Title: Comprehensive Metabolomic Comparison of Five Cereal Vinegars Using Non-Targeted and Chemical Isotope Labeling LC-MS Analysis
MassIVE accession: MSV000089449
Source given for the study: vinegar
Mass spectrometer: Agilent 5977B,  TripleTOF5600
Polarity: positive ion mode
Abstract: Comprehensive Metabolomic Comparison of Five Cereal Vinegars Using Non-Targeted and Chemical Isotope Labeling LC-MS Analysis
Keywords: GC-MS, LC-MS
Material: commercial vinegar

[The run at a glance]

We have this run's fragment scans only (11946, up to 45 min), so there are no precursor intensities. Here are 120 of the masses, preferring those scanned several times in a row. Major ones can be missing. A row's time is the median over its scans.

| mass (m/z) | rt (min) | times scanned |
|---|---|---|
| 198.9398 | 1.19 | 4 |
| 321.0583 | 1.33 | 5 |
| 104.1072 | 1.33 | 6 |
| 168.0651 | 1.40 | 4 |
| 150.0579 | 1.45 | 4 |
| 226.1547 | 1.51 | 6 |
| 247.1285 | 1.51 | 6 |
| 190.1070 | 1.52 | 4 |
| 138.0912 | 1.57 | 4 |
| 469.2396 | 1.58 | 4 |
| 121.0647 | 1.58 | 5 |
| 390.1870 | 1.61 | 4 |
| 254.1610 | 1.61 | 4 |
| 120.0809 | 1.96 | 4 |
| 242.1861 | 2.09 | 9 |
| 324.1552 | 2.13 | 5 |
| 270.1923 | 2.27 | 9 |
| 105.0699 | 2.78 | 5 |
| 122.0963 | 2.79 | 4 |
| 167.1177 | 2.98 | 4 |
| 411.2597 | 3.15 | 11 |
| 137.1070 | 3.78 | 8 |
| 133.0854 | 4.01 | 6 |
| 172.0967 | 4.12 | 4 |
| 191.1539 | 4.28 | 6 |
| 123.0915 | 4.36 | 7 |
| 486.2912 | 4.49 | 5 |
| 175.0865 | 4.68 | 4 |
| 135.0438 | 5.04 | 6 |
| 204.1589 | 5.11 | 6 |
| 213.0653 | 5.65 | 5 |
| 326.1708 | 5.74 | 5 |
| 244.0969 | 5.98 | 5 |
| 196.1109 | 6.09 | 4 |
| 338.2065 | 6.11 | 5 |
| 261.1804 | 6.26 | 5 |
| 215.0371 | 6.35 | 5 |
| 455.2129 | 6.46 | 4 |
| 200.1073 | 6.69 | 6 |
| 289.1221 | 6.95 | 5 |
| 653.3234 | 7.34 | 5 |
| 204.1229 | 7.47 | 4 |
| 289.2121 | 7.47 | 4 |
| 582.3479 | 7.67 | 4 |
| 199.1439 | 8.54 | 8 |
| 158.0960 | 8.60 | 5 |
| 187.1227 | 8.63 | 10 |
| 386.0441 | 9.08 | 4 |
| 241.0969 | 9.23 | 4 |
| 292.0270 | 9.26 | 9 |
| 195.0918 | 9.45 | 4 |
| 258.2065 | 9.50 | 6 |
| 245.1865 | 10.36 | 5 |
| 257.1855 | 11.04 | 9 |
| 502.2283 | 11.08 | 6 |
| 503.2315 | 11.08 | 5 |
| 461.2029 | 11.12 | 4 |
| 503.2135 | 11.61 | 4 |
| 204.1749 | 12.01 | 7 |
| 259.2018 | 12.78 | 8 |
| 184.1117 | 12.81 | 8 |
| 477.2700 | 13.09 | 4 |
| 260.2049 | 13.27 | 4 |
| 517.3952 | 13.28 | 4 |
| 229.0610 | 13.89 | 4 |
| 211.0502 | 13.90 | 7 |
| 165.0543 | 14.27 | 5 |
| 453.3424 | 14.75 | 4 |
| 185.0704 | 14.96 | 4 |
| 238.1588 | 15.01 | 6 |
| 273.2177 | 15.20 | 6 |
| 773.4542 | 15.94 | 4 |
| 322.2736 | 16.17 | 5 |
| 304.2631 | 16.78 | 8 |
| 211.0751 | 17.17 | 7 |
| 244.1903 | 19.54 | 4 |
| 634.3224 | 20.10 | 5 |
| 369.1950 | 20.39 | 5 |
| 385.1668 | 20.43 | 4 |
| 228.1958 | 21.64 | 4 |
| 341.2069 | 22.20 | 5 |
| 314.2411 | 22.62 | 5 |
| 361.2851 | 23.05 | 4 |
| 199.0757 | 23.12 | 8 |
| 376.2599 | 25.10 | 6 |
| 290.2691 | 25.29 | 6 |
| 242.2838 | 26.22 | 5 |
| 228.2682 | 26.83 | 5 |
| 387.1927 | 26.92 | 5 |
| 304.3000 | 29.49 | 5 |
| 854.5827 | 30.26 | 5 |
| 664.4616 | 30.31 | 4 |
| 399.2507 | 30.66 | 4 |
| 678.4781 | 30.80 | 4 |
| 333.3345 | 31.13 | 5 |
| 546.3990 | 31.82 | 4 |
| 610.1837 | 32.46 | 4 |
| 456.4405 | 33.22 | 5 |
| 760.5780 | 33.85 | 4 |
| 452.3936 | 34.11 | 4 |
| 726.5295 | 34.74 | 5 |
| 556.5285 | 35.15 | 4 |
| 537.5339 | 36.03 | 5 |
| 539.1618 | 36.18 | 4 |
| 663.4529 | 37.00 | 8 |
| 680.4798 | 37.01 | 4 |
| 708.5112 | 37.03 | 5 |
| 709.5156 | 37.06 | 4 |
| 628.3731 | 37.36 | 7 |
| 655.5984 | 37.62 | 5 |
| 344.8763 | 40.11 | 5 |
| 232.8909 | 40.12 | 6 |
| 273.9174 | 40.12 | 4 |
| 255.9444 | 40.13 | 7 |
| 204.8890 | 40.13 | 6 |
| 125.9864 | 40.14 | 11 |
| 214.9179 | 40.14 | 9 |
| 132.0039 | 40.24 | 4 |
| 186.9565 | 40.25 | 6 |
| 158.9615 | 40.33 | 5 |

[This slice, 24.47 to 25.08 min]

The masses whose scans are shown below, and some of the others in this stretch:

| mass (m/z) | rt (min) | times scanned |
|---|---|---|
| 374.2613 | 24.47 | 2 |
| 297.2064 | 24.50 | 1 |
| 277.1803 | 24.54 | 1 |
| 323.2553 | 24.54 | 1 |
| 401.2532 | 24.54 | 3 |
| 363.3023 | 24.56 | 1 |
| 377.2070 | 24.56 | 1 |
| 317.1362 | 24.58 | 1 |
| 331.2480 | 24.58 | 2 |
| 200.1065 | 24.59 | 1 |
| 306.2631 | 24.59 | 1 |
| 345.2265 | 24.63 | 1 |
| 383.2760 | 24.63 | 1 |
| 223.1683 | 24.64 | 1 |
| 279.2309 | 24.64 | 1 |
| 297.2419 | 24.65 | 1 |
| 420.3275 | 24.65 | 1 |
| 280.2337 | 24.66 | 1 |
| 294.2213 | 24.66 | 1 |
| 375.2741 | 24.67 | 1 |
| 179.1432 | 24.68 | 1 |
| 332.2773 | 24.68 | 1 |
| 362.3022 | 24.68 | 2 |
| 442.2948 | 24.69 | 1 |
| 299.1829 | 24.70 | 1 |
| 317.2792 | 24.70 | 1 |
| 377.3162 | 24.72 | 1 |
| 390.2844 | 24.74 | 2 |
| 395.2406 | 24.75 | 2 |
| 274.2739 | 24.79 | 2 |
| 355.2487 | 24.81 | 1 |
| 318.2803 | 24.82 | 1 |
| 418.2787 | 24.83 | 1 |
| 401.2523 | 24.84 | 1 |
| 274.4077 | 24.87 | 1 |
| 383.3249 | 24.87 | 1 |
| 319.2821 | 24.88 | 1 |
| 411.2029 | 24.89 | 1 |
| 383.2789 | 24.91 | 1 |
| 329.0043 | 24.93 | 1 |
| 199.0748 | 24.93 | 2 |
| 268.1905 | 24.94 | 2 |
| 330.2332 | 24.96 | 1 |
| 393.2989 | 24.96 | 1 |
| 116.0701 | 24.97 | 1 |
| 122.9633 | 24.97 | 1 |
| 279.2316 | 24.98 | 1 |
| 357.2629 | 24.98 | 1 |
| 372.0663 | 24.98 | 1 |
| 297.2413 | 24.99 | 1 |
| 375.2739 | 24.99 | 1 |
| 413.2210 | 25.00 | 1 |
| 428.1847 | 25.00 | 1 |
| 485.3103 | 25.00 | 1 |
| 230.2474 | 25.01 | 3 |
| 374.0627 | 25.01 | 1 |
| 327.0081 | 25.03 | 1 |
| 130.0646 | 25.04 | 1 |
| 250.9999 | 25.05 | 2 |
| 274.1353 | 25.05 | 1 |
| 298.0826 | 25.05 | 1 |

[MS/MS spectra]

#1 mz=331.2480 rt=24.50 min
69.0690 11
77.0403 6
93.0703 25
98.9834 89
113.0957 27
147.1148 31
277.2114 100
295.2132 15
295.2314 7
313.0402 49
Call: Ion formula probably C18H35O5+. A better scan would help confirm this.

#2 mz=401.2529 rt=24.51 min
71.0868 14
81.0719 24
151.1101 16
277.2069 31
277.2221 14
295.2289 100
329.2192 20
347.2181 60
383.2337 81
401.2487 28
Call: Small ions: 71.0868 C5H11+. No formula scored well. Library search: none.

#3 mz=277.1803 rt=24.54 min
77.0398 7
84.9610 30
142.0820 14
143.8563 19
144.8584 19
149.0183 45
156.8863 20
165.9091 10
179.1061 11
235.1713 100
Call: Ion formula probably C17H25O3+. A better scan would help confirm this.

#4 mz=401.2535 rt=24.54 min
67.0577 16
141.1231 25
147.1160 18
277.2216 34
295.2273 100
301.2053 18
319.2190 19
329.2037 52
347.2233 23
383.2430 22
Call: Neutral losses: H2O to 383.2430, 3 H2O to 347.2233. No formula scored well. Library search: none.

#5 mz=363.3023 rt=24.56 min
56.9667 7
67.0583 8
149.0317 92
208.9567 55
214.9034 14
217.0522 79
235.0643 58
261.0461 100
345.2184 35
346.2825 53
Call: Ion formula probably C22H39N2O2+. A better scan would help confirm this. Some main peaks are unassigned, so the spectrum may be mixed.

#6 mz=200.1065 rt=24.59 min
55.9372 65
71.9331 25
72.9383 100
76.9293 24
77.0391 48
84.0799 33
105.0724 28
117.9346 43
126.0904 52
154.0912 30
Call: Ion formula probably C13H14NO+. A better scan would help confirm this. Some main peaks are unassigned, so the spectrum may be mixed.

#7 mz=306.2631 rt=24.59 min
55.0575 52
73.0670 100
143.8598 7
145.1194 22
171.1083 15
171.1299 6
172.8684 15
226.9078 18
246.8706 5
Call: Ion formula probably C16H36NO4+. A better scan would help confirm this. Some main peaks are unassigned, so the spectrum may be mixed.

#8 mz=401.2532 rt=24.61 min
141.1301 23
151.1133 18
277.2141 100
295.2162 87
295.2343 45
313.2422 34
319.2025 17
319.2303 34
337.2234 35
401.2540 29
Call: Small ions: 151.1133 C10H15O+. No formula scored well. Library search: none.

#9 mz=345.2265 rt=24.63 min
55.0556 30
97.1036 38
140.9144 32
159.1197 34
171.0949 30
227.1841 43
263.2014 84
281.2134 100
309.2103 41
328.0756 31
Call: Ion formula probably C18H33O6+.

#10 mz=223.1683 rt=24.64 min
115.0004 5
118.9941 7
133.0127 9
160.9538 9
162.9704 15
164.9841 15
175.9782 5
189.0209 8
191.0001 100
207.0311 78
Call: Ion formula probably C14H23O2+. This spectrum alone may not be enough to confirm it. Some main peaks are unassigned, so the spectrum may be mixed.

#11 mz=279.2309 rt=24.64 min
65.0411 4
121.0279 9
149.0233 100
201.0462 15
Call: Ion formula probably C18H31O2+. May be an in-source fragment. Some main peaks are unassigned, so the spectrum may be mixed.

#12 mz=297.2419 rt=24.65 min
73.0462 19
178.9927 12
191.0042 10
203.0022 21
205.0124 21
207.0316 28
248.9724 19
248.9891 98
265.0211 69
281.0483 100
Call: Reads as siloxane background ion.

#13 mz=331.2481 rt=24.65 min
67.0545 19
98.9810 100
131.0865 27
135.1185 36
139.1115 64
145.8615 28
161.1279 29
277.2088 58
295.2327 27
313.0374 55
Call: Ion formula probably C18H35O5+. A better scan would help confirm this. Some main peaks are unassigned, so the spectrum may be mixed.

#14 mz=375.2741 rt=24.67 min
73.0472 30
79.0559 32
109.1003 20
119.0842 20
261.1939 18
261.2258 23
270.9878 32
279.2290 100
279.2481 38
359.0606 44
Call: Ion formula probably C20H39O6+. This ion alone may not settle the call. Some main peaks are unassigned, so the spectrum may be mixed.

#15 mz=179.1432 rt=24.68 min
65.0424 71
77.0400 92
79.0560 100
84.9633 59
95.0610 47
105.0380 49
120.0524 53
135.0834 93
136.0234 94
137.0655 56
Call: Likely formula C12H18O ([M+H]+, ion C12H19O+). Some main peaks are unassigned, so the spectrum may be mixed.

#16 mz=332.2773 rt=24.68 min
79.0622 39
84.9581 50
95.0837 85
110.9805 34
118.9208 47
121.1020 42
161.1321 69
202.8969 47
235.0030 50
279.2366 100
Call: Small ions: 121.1020 C9H13+. No formula scored well. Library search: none.

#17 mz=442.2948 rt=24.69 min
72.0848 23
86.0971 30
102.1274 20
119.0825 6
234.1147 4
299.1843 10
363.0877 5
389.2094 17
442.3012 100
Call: Small ions: 102.1274 C6H16N+, 86.0971 C5H12N+. No formula scored well. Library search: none.

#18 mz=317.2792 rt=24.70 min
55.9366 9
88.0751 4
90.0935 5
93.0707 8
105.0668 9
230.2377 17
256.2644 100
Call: Small ions: 93.0707 C7H9+. Ranked ion formulas (unconfirmed): C17H37N2O3+ 0.49. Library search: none.

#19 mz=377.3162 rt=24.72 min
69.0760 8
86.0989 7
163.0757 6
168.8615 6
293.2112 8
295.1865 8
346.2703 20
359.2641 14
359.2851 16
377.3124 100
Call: No formula scored well. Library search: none.

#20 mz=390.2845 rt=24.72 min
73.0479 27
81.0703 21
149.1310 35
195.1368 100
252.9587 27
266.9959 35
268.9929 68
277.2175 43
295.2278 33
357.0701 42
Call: Ion formula probably C20H40NO6+. A better scan would help confirm this. Some main peaks are unassigned, so the spectrum may be mixed.

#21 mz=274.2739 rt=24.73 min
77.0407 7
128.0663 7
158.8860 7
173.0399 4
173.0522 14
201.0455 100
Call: Ion formula C16H36NO2+; adduct and structure open. A better scan would help confirm this. Some main peaks are unassigned, so the spectrum may be mixed.

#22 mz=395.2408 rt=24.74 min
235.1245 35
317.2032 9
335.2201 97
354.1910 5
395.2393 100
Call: Ion formula probably C20H36NaO6+. A better scan would help confirm this.
Peak formulas, by exact mass: 335.2201 C18H32NaO4+ loss of C2H4O2; 395.2393 C20H36NaO6+ (precursor)

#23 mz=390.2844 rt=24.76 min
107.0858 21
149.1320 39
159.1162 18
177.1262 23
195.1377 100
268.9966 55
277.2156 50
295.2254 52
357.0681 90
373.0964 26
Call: Likely formula C20H36O6 ([M+NH4]+, ion C20H40NO6+).

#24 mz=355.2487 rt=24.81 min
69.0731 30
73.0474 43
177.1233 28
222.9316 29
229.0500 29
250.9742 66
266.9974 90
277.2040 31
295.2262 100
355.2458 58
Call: Ion formula probably C20H35O5+. Some main peaks are unassigned, so the spectrum may be mixed.

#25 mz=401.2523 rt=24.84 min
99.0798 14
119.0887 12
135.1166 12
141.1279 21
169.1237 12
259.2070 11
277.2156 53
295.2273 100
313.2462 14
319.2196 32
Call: Small ions: 169.1237 C10H17O2+, 135.1166 C10H15+. No formula scored well. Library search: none.

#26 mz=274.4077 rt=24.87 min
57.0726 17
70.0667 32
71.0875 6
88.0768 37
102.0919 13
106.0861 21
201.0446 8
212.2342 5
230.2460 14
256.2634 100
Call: No formula scored well. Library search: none.

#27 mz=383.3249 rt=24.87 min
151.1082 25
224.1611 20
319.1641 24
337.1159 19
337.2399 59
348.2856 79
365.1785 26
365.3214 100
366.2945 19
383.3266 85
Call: Ion formula probably C22H43N2O3+. A better scan would help confirm this.

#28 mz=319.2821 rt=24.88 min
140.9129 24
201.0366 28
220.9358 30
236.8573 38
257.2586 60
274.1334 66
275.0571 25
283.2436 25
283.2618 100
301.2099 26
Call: Neutral losses: 2 H2O to 283.2618. No formula scored well. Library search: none.

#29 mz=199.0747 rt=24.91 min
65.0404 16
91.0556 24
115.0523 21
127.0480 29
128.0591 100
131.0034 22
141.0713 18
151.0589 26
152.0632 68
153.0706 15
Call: Ion formula probably C13H11O2+. This spectrum alone may not be enough to confirm it. Some main peaks are unassigned, so the spectrum may be mixed.

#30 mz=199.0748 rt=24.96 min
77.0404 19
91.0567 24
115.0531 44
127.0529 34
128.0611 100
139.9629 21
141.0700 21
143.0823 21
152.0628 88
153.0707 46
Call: Ion formula C13H11O2+; adduct and structure open. A better scan would help confirm this.

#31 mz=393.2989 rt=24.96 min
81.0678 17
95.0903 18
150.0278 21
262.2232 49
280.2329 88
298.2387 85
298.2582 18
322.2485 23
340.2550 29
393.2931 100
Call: No formula scored well. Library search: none.

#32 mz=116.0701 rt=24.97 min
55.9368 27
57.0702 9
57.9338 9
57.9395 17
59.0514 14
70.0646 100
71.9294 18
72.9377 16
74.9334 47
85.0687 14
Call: Tentatively Proline, O=C(O)C1CCCN1 or a related isomer (C5H9NO2, [M+H]+). Some main peaks are unassigned, so the spectrum may be mixed.

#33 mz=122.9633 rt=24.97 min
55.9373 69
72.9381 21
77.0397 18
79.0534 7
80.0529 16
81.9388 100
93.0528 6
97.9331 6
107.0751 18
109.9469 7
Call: Reads as inorganic or metal-containing ion.

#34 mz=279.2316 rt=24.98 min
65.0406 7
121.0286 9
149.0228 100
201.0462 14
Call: Ion formula probably C18H31O2+. This spectrum alone may not be enough to confirm it. Some main peaks are unassigned, so the spectrum may be mixed.

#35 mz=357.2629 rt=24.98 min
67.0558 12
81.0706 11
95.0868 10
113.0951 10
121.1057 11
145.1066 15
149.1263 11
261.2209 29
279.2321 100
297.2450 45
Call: Ion formula probably C20H37O5+. A better scan would help confirm this.
Peak formulas, by exact mass: 81.0706 C6H9+; 95.0868 C7H11+; 261.2209 C18H29O+; 279.2321 C18H31O2+ loss of C2H6O3; 297.2450 C18H33O3+ loss of C2H4O2

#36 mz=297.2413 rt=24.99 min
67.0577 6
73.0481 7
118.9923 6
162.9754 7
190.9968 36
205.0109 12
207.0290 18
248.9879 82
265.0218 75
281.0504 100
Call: Reads as siloxane background ion.

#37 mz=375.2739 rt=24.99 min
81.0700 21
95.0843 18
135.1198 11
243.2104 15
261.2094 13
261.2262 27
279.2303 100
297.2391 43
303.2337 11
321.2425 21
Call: Neutral losses: 3 H2O to 321.2425. Small ions: 81.0700 C6H9+. No formula scored well. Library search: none.

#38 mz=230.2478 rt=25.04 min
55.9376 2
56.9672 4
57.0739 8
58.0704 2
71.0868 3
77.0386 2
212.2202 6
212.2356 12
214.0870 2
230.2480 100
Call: Ion formula C14H32NO+; adduct and structure open.

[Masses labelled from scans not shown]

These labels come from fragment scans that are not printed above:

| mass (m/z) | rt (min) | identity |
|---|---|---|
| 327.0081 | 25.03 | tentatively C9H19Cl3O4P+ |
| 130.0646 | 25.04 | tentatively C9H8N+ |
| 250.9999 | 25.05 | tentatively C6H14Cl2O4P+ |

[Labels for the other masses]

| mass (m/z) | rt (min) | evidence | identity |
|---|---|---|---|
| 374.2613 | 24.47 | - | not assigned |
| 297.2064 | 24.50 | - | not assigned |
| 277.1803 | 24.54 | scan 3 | tentatively C17H25O3+ |
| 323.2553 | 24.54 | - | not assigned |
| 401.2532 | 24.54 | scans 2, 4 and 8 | not assigned |
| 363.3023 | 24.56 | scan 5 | tentatively C22H39N2O2+ (the spectrum may be mixed) |
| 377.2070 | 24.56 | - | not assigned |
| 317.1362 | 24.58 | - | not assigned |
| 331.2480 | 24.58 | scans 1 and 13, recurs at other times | tentatively C18H35O5+ (perhaps background, or a peak's tail) |
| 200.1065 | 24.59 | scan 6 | tentatively C13H14NO+ (the spectrum may be mixed) |
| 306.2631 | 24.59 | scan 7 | tentatively C16H36NO4+ (the spectrum may be mixed) |
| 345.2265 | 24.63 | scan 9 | tentatively C18H33O6+ |
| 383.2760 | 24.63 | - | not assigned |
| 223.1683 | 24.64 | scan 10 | tentatively C14H23O2+ (the spectrum may be mixed) |
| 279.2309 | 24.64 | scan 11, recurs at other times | tentatively C18H31O2+ (the spectrum may be mixed) (perhaps background, or a peak's tail) |
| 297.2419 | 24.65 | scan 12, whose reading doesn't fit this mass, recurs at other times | not assigned (perhaps background, or a peak's tail) |
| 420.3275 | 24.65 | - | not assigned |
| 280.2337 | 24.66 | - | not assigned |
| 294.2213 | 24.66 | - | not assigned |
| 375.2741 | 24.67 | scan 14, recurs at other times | tentatively C20H39O6+ (the spectrum may be mixed) (perhaps background, or a peak's tail) |
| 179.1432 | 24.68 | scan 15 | probably C12H18O [M+H]+ (the spectrum may be mixed) |
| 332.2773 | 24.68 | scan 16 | not assigned |
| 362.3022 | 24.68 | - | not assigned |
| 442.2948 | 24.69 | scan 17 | not assigned |
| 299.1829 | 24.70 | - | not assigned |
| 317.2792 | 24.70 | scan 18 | not assigned |
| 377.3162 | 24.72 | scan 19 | not assigned |
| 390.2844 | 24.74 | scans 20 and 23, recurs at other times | probably C20H36O6 [M+NH4]+ (perhaps background, or a peak's tail) |
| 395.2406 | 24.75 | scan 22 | tentatively C20H36NaO6+ |
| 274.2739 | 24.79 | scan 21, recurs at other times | probably C16H36NO2+ (the spectrum may be mixed) (perhaps background, or a peak's tail) |
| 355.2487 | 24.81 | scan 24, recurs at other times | tentatively C20H35O5+ (the spectrum may be mixed) (perhaps background, or a peak's tail) |
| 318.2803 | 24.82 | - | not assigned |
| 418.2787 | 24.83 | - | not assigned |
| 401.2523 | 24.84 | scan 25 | not assigned |
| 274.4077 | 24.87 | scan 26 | not assigned |
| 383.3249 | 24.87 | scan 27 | tentatively C22H43N2O3+ |
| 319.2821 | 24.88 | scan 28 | not assigned |
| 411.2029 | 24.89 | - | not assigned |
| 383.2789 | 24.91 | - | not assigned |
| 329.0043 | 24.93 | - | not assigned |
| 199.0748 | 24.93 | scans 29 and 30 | tentatively C13H11O2+ (the spectrum may be mixed) |
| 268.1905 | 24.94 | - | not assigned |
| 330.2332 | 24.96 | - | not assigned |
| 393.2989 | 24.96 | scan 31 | not assigned |
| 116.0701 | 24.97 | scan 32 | tentatively Proline or an isomer, C5H9NO2 [M+H]+ (the spectrum may be mixed) |
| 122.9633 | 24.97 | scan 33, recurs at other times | probably an inorganic or metal-containing ion (perhaps background, or a peak's tail) |
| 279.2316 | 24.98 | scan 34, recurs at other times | tentatively C18H31O2+ (the spectrum may be mixed) (perhaps background, or a peak's tail) |
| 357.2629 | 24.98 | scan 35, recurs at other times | tentatively C20H37O5+ (perhaps background, or a peak's tail) |
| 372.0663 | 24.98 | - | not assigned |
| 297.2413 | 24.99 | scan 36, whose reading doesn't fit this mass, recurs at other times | not assigned (perhaps background, or a peak's tail) |
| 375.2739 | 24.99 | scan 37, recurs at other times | not assigned (perhaps background, or a peak's tail) |
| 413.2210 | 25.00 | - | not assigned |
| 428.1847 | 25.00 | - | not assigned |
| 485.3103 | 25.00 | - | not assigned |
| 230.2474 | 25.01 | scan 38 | probably C14H32NO+ |
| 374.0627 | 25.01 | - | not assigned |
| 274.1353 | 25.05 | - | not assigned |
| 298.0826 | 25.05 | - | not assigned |